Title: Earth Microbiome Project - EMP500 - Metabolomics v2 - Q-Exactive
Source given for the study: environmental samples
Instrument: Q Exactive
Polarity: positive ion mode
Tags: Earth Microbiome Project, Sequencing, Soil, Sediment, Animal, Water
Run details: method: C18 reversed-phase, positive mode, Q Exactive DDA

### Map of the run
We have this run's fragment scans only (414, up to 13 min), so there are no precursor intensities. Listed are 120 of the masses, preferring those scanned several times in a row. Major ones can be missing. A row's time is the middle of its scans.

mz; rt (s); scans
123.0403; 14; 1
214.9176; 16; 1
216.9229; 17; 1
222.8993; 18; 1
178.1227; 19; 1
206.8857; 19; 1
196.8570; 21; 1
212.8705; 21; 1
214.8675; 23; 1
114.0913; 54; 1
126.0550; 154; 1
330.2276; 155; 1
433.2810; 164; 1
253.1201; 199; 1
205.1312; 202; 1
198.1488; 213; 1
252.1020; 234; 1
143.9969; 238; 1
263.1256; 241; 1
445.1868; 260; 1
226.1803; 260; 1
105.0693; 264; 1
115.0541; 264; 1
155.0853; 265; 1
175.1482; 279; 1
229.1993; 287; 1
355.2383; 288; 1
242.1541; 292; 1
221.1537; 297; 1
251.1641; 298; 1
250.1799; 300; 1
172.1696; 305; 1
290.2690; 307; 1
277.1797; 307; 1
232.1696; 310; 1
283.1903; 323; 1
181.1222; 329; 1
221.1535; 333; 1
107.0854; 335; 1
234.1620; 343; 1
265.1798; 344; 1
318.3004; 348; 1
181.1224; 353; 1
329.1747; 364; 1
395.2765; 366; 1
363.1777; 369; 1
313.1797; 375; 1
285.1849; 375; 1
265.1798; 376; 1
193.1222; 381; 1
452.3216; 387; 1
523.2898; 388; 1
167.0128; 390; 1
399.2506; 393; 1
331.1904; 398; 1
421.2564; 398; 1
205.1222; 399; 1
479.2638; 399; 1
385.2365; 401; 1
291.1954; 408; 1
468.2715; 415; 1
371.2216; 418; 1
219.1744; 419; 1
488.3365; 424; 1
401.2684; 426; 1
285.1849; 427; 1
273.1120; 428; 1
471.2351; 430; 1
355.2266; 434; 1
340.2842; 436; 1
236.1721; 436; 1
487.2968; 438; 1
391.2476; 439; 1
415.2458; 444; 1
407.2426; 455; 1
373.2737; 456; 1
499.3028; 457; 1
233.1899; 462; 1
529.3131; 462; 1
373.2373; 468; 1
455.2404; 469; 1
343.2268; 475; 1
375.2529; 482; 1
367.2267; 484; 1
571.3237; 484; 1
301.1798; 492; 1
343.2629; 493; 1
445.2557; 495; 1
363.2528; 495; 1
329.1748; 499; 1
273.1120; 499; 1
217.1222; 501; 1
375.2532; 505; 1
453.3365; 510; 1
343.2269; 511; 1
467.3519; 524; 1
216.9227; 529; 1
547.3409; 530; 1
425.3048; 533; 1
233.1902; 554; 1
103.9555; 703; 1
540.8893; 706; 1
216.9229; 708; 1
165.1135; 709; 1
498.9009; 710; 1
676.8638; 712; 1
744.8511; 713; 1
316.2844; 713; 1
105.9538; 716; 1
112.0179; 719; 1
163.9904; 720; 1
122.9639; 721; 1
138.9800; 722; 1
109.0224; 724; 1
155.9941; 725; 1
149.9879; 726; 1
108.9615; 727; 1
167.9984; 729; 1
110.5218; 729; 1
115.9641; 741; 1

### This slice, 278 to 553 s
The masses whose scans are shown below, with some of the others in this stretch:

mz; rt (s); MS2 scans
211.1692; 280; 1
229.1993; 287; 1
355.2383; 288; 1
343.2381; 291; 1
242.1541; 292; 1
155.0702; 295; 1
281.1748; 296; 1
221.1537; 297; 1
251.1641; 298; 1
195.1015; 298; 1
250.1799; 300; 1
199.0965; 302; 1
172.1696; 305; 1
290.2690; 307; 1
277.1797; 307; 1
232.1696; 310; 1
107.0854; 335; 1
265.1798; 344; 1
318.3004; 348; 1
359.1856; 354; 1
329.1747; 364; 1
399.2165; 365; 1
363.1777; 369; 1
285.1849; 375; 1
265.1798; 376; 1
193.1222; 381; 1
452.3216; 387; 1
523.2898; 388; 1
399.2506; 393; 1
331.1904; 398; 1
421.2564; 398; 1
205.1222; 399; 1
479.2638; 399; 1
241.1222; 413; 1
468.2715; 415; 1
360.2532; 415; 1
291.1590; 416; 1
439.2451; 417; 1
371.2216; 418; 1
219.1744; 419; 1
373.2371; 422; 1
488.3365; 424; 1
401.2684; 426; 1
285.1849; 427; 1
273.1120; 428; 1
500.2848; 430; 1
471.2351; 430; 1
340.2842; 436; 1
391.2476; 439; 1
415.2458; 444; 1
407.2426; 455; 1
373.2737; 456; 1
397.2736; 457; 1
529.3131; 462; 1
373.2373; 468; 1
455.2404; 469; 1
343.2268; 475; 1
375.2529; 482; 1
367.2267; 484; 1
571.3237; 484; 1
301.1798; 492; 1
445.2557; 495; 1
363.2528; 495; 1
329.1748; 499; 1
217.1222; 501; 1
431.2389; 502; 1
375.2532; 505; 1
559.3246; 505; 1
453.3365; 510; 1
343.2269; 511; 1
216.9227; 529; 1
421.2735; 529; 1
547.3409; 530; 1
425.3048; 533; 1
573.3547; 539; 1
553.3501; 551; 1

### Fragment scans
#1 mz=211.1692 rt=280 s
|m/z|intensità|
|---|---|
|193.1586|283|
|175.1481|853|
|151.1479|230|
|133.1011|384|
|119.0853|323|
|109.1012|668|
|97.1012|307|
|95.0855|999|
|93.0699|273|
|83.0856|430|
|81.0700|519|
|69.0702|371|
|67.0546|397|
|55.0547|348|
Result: Probably FA 13:1;O, C13H24O3, as [M+H-H2O]+.
Annotated peaks: 55.0547: C4H7+ | 67.0546: C5H7+ | 69.0702: C5H9+ | 81.0700: C6H9+ | 83.0856: C6H11+ | 93.0699: C7H9+ | 95.0855: C7H11+ | 97.1012: C7H13+ | 109.1012: C8H13+ | 133.1011: C10H13+ | 151.1479: C11H19+ loss of C2H4O2 | 175.1481: C13H19+ loss of 2 H2O | 193.1586: C13H21O+ loss of H2O

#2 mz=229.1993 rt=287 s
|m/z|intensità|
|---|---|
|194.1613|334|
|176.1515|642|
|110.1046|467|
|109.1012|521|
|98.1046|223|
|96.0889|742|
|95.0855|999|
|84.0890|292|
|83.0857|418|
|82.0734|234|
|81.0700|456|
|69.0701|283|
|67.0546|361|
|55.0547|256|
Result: Ion formula C13H26NO2+; adduct and structure open. What was isolated is the M+1 isotope of that ion.

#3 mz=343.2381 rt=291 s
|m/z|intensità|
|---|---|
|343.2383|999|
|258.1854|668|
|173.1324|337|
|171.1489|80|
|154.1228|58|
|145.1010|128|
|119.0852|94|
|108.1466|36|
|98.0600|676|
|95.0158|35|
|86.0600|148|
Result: Best ion formula, uncertain: C21H31N2O2+. This scan alone may not settle the call.
Annotated peaks: 86.0600: C4H8NO+ | 98.0600: C5H8NO+ | 119.0852: C9H11+ | 145.1010: C11H13+ | 154.1228: C9H16NO+ | 171.1489: C9H19N2O+ | 173.1324: C13H17+ | 258.1854: C17H24NO+ loss of C4H7NO | 343.2383: precursor

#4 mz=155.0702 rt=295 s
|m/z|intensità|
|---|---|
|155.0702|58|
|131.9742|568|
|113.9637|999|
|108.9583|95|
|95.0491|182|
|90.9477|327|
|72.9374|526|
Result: Ion formula C8H11O3+; adduct and structure open. Much of the strong signal is not assigned to this ion.

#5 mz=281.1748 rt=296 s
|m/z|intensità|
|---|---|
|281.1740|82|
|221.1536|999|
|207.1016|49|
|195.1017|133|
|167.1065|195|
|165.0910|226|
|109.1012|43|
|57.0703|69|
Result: Ion C16H25O4+, likely [M+H]+ of C16H24O4; structure open.
Annotated peaks: 57.0703: C4H9+ | 109.1012: C8H13+ | 165.0910: C10H13O2+ | 167.1065: C10H15O2+ | 195.1017: C11H15O3+ loss of C5H10O | 207.1016: C12H15O3+ loss of C4H10O | 221.1536: C14H21O2+ loss of C2H4O2 | 281.1740: precursor

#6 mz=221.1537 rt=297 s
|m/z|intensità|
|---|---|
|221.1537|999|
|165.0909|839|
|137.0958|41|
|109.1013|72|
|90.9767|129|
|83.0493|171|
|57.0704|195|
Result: Ion C14H21O2+, likely [M+H]+ of C14H20O2; structure open.
Structure candidates for C14H20O2 [M+H]+, most likely first: 2,6-Di-tert-butyl-1,4-benzoquinone, CC(C)(C)C1=CC(=O)C=C(C(C)(C)C)C1=O (0.19) | CC(C)(C)C1=CC(=O)C(C(C)(C)C)=CC1=O (0.11) | not listed (0.70)
Annotated peaks: 57.0704: C4H9+ | 83.0493: C5H7O+ | 109.1013: C8H13+ | 137.0958: C9H13O+ loss of C5H8O | 165.0909: C10H13O2+ loss of C4H8 | 221.1537: precursor

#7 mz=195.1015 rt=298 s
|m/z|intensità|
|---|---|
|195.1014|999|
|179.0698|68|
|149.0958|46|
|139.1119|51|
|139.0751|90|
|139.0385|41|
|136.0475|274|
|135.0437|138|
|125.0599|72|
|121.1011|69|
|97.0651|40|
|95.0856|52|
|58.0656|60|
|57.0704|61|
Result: Ion C11H15O3+, likely [M+H]+ of C11H14O3; structure open.
Annotated peaks: 57.0704: C4H9+ | 95.0856: C7H11+ | 97.0651: C6H9O+ loss of C5H6O2 | 121.1011: C9H13+ loss of C2H2O3 | 125.0599: C7H9O2+ loss of C4H6O | 135.0437: C8H7O2+ loss of C3H8O | 139.0385: C7H7O3+ loss of C4H8 | 139.0751: C8H11O2+ loss of C3H4O | 139.1119: C9H15O+ loss of C2O2 | 149.0958: C10H13O+ loss of CH2O2 | 179.0698: C10H11O3+ loss of CH4 | 195.1014: precursor

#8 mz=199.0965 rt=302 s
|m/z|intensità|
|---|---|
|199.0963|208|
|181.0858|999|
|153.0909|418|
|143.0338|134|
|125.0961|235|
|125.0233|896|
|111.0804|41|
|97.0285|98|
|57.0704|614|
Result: Ion C10H15O4+, likely [M+H]+ of C10H14O4; structure open.
Annotated peaks: 57.0704: C4H9+ | 97.0285: C5H5O2+ | 111.0804: C7H11O+ loss of C3H4O3 | 125.0233: C6H5O3+ loss of C4H10O | 125.0961: C8H13O+ loss of C2H2O3 | 143.0338: C6H7O4+ loss of C4H8 | 153.0909: C9H13O2+ loss of CH2O2 | 181.0858: C10H13O3+ loss of H2O | 199.0963: precursor

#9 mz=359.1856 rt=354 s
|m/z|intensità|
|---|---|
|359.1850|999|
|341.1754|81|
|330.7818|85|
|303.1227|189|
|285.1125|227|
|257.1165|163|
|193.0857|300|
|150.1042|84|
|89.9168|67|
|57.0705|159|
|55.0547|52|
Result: Ion formula C21H27O5+; adduct and structure open.
Annotated peaks: 55.0547: C4H7+ | 57.0705: C4H9+ | 150.1042: C10H14O+• | 193.0857: C11H13O3+ | 257.1165: C16H17O3+ | 285.1125: C17H17O4+ loss of C4H10O | 303.1227: C17H19O5+ loss of C4H8 | 341.1754: C21H25O4+ loss of H2O | 359.1850: precursor

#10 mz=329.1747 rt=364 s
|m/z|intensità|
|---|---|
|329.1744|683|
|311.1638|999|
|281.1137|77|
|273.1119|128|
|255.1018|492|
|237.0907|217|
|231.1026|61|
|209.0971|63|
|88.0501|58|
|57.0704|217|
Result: Ion C20H25O4+, likely [M+H]+ of C20H24O4; structure open.
Annotated peaks: 57.0704: C4H9+ | 255.1018: C16H15O3+ loss of C4H10O | 273.1119: C16H17O4+ loss of C4H8 | 311.1638: C20H23O3+ loss of H2O | 329.1744: precursor

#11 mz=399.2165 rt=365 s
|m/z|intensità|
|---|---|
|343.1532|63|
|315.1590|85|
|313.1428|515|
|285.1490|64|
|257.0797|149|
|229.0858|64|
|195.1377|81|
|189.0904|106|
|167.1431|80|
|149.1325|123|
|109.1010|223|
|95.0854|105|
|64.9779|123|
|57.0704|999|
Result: Ion formula C24H31O5+; adduct and structure open.
Annotated peaks: 57.0704: C4H9+ | 95.0854: C7H11+ | 109.1010: C8H13+ | 149.1325: C11H17+ | 167.1431: C11H19O+ | 189.0904: C12H13O2+ | 195.1377: C12H19O2+ | 229.0858: C14H13O3+ | 285.1490: C18H21O3+ | 313.1428: C19H21O4+ loss of C5H10O | 315.1590: C19H23O4+ loss of C5H8O | 343.1532: C20H23O5+ loss of C4H8

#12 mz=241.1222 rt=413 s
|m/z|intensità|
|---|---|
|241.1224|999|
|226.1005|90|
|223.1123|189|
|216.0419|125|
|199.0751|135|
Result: Ion formula C16H17O2+; adduct and structure open.
Structure candidates for C16H16O2 [M+H]+, most likely first: 8,8-dimethyl-6,7-dihydro-5H-phenanthrene-3,4-dione, CC1(C)CCCc2c1ccc1c2C(=O)C(=O)C=C1 (0.06) | 3-demethyl-5-methylmenaquinone, CC(C)=CCC1=CC(=O)c2c(C)cccc2C1=O (0.06) | 3,6,9-trimethyl-5,6-dihydro-4H-phenalene-1,2-dione, CC1=C2CCC(C)c3ccc(C)c(c32)C(=O)C1=O (0.03) | not listed (0.85)
Annotated peaks: 199.0751: C13H11O2+ loss of C3H6 | 223.1123: C16H15O+ loss of H2O | 241.1224: precursor

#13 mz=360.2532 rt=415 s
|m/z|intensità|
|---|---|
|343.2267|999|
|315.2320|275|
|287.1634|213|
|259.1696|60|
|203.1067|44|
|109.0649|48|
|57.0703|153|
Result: Ion formula C22H34NO3+; adduct and structure open.
Annotated peaks: 57.0703: C4H9+ | 109.0649: C7H9O+ | 203.1067: C13H15O2+ | 259.1696: C17H23O2+ | 287.1634: C18H23O3+ loss of C4H11N | 315.2320: C21H31O2+ loss of CH3NO | 343.2267: C22H31O3+ loss of NH3

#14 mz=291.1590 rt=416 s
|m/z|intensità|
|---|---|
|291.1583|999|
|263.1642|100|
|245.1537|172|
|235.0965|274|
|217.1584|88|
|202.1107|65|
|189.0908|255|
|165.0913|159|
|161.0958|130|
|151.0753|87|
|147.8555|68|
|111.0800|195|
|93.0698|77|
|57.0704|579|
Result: Ion formula C17H23O4+; adduct and structure open.
Annotated peaks: 57.0704: C4H9+ | 93.0698: C7H9+ | 111.0800: C7H11O+ | 151.0753: C9H11O2+ | 161.0958: C11H13O+ | 165.0913: C10H13O2+ | 189.0908: C12H13O2+ | 217.1584: C15H21O+ loss of C2H2O3 | 235.0965: C13H15O4+ loss of C4H8 | 245.1537: C16H21O2+ loss of CH2O2 | 263.1642: C16H23O3+ loss of CO | 291.1583: precursor

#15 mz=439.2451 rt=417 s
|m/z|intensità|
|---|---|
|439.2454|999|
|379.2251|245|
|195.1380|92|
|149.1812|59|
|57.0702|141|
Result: Ion formula C25H36NaO5+; adduct and structure open.
Annotated peaks: 57.0702: C4H9+ | 195.1380: C12H19O2+ | 379.2251: C23H32NaO3+ loss of C2H4O2 | 439.2454: precursor

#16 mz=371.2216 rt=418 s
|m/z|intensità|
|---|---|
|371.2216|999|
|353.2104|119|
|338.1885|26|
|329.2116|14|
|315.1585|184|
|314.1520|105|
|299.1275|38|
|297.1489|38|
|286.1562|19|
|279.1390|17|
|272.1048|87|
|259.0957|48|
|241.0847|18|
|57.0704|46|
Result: Ion formula C23H31O4+; adduct and structure open.
Annotated peaks: 57.0704: C4H9+ | 259.0957: C15H15O4+ | 272.1048: C16H16O4+• | 286.1562: C18H22O3+• | 297.1489: C19H21O3+ loss of C4H10O | 299.1275: C18H19O4+ loss of C5H12 | 314.1520: C19H22O4+• | 315.1585: C19H23O4+ loss of C4H8 | 329.2116: C21H29O3+ loss of C2H2O | 338.1885: C22H26O3+• | 353.2104: C23H29O3+ loss of H2O | 371.2216: precursor

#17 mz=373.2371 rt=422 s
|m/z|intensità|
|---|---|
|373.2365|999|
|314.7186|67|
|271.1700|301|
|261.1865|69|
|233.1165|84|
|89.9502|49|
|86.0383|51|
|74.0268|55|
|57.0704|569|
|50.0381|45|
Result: Ion formula C23H33O4+; adduct and structure open.
Structure candidates for C23H32O4 [M+H]+, most likely first: CC(C)=CCC12CC3C(C)(C)CCC3(C(=O)C(C(=O)CC(C)C)=C1O)C2=O (0.16) | CCCCC(=O)Oc1cc(O)cc2c1C1CCC3(C)C(O)CCC3C1CC2 (0.10) | CC(C)(C)C(=O)Oc1cc(O)cc2c1C1CCC3(C)C(O)CCC3C1CC2 (0.09) | not listed (0.65)
Annotated peaks: 57.0704: C4H9+ | 233.1165: C14H17O3+ | 271.1700: C18H23O2+ | 373.2365: precursor

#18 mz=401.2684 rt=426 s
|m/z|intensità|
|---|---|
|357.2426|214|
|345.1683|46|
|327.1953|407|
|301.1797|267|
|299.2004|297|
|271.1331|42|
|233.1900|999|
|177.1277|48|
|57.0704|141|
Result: Ion C25H37O4+, likely [M+H]+ of C25H36O4; structure open.
Annotated peaks: 57.0704: C4H9+ | 177.1277: C12H17O+ | 233.1900: C16H25O+ | 271.1331: C17H19O3+ | 299.2004: C20H27O2+ | 301.1797: C19H25O3+ | 327.1953: C21H27O3+ loss of C4H10O | 357.2426: C23H33O3+ loss of C2H4O

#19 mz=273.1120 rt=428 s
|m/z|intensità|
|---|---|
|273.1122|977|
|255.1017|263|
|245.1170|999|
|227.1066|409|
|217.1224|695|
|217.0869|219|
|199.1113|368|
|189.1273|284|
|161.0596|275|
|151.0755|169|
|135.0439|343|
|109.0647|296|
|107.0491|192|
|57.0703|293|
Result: Ion formula C16H17O4+; adduct and structure open.
Annotated peaks: 57.0703: C4H9+ | 107.0491: C7H7O+ | 109.0647: C7H9O+ | 135.0439: C8H7O2+ | 151.0755: C9H11O2+ | 161.0596: C10H9O2+ | 189.1273: C13H17O+ loss of C3O3 | 199.1113: C14H15O+ loss of C2H2O3 | 217.1224: C14H17O2+ loss of C2O2 | 227.1066: C15H15O2+ loss of CH2O2 | 245.1170: C15H17O3+ loss of CO | 255.1017: C16H15O3+ loss of H2O | 273.1122: precursor

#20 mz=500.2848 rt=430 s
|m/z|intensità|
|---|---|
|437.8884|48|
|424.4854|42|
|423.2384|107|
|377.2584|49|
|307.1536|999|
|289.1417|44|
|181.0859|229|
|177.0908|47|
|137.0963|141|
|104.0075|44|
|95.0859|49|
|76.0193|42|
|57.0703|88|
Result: C24H37F3N5O3+ fits the precursor's mass; [M+H]+ of C24H36F3N5O3. Structure not assigned.
Annotated peaks: 57.0703: C4H9+ | 76.0193: C2H3FNO+ | 95.0859: C7H11+ | 177.0908: C11H13O2+ | 181.0859: C10H13O3+ | 289.1417: C15H20F3O2+ | 307.1536: C18H20F3N+•

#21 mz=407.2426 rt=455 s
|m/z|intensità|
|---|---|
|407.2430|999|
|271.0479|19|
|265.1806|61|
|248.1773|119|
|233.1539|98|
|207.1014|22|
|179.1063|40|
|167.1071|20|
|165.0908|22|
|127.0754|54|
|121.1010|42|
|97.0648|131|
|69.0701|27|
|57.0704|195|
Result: Ion formula C23H35O6+; adduct and structure open.
Annotated peaks: 57.0704: C4H9+ | 69.0701: C5H9+ | 97.0648: C6H9O+ | 121.1010: C9H13+ | 127.0754: C7H11O2+ | 165.0908: C10H13O2+ | 167.1071: C10H15O2+ | 179.1063: C11H15O2+ | 207.1014: C12H15O3+ | 233.1539: C15H21O2+ | 248.1773: C16H24O2+• | 265.1806: C16H25O3+ | 407.2430: precursor

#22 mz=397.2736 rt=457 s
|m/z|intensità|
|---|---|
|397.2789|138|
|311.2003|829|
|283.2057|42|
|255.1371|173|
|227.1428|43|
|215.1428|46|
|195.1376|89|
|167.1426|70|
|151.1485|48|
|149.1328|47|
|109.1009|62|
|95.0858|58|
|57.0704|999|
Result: Ion formula C26H37O3+; adduct and structure open.
Annotated peaks: 57.0704: C4H9+ | 95.0858: C7H11+ | 109.1009: C8H13+ | 149.1328: C11H17+ | 151.1485: C11H19+ | 167.1426: C11H19O+ | 195.1376: C12H19O2+ | 215.1428: C15H19O+ | 227.1428: C16H19O+ | 255.1371: C17H19O2+ | 283.2057: C20H27O+ | 311.2003: C21H27O2+ loss of C5H10O

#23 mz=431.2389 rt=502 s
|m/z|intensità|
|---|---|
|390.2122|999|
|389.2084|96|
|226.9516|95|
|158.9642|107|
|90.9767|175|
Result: Ranked ion formulas (unconfirmed): C20H35N2O8+ 0.09. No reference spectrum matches.

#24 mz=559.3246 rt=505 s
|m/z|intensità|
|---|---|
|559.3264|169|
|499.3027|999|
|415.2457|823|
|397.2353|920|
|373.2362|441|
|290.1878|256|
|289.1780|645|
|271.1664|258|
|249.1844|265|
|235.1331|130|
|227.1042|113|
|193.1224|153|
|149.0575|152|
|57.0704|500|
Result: Ion C30H48NaO8+, likely [M+Na]+ of C30H48O8; structure open.
Annotated peaks: 57.0704: C4H9+ | 149.0575: C7H10NaO2+ | 193.1224: C12H17O2+ | 227.1042: C13H16NaO2+ | 235.1331: C14H19O3+ | 249.1844: C16H25O2+ | 271.1664: C16H24NaO2+ | 289.1780: C16H26NaO3+ | 290.1878: C18H26O3+• | 397.2353: C23H34NaO4+ | 415.2457: C23H36NaO5+ | 499.3027: C28H44NaO6+ loss of C2H4O2 | 559.3264: precursor

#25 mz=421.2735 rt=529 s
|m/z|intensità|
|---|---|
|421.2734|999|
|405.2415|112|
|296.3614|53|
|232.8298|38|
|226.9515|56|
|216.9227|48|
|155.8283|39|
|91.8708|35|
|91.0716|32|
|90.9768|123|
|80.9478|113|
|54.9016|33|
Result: Best ion formula, uncertain: C28H37O3+. This ion alone may not settle the call.

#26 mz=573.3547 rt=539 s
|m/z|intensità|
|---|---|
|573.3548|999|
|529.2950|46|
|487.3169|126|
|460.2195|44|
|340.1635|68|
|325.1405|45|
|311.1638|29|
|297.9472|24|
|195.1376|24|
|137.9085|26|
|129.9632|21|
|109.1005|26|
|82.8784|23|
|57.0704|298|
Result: Best ion formula, uncertain: C35H50NaO5+. This ion alone may not settle the call.
Annotated peaks: 57.0704: C4H9+ | 109.1005: C8H13+ | 195.1376: C12H19O2+ | 311.1638: C20H23O3+ | 325.1405: C18H22NaO4+ | 340.1635: C19H25NaO4+• | 487.3169: C31H44NaO3+ loss of C4H6O2 | 573.3548: precursor

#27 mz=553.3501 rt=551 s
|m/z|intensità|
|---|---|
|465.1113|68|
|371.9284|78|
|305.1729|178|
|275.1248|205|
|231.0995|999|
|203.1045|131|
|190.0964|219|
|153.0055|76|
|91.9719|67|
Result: Ranked ion formulas (unconfirmed): C32H50NaO6+ 0.12. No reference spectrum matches.

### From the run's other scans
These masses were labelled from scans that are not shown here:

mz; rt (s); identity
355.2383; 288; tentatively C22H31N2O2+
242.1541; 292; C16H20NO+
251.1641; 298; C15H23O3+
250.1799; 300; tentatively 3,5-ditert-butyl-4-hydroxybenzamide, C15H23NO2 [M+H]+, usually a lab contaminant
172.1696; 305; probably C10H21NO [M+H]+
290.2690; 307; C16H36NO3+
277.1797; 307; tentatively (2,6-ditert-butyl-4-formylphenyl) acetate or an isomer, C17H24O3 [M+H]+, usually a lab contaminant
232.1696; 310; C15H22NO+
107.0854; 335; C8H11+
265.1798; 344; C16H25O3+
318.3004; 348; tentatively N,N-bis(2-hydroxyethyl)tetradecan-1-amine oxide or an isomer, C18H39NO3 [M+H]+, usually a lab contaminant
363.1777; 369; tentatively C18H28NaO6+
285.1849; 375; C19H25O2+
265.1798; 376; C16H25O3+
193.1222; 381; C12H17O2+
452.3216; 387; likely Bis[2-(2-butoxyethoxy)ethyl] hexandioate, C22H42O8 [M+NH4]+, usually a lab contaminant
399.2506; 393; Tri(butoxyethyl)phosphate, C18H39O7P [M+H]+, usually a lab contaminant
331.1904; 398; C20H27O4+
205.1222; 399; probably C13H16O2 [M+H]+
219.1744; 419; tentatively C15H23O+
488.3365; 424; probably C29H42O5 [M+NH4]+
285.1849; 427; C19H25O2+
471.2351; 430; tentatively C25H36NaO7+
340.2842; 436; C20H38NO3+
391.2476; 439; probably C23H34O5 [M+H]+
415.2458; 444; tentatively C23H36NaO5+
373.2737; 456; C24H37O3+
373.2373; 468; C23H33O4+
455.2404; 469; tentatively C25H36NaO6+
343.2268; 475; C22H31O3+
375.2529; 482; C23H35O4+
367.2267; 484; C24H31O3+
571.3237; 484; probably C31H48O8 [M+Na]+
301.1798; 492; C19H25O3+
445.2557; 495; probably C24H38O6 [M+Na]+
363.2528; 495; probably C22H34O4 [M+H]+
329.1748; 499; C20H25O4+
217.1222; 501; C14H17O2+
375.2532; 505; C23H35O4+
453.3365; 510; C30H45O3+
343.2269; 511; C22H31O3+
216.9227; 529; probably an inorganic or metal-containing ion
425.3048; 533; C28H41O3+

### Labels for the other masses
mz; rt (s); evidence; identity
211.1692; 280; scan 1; likely FA 13:1;O, C13H24O3 [M+H-H2O]+
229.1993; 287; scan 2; perhaps an isotope peak of C13H26NO2+
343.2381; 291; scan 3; tentatively C21H31N2O2+
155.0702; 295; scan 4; probably C8H11O3+ (the spectrum may be mixed)
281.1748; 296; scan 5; probably C16H24O4 [M+H]+
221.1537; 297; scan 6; probably C14H20O2 [M+H]+
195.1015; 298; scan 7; probably C11H14O3 [M+H]+
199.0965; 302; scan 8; probably C10H14O4 [M+H]+
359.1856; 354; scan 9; C21H27O5+
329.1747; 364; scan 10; probably C20H24O4 [M+H]+
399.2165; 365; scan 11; C24H31O5+
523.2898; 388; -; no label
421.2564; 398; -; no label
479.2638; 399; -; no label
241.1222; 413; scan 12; C16H17O2+
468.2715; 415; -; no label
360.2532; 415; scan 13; C22H34NO3+
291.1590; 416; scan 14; C17H23O4+
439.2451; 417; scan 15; C25H36NaO5+
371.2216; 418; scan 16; C23H31O4+
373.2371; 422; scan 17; C23H33O4+
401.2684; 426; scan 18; probably C25H36O4 [M+H]+
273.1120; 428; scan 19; C16H17O4+
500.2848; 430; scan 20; probably C24H36F3N5O3 [M+H]+
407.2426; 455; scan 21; C23H35O6+
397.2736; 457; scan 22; C26H37O3+
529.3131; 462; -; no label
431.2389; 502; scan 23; no label
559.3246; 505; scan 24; probably C30H48O8 [M+Na]+
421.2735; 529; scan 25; tentatively C28H37O3+
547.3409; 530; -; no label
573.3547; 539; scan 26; tentatively C35H50NaO5+
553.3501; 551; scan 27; no label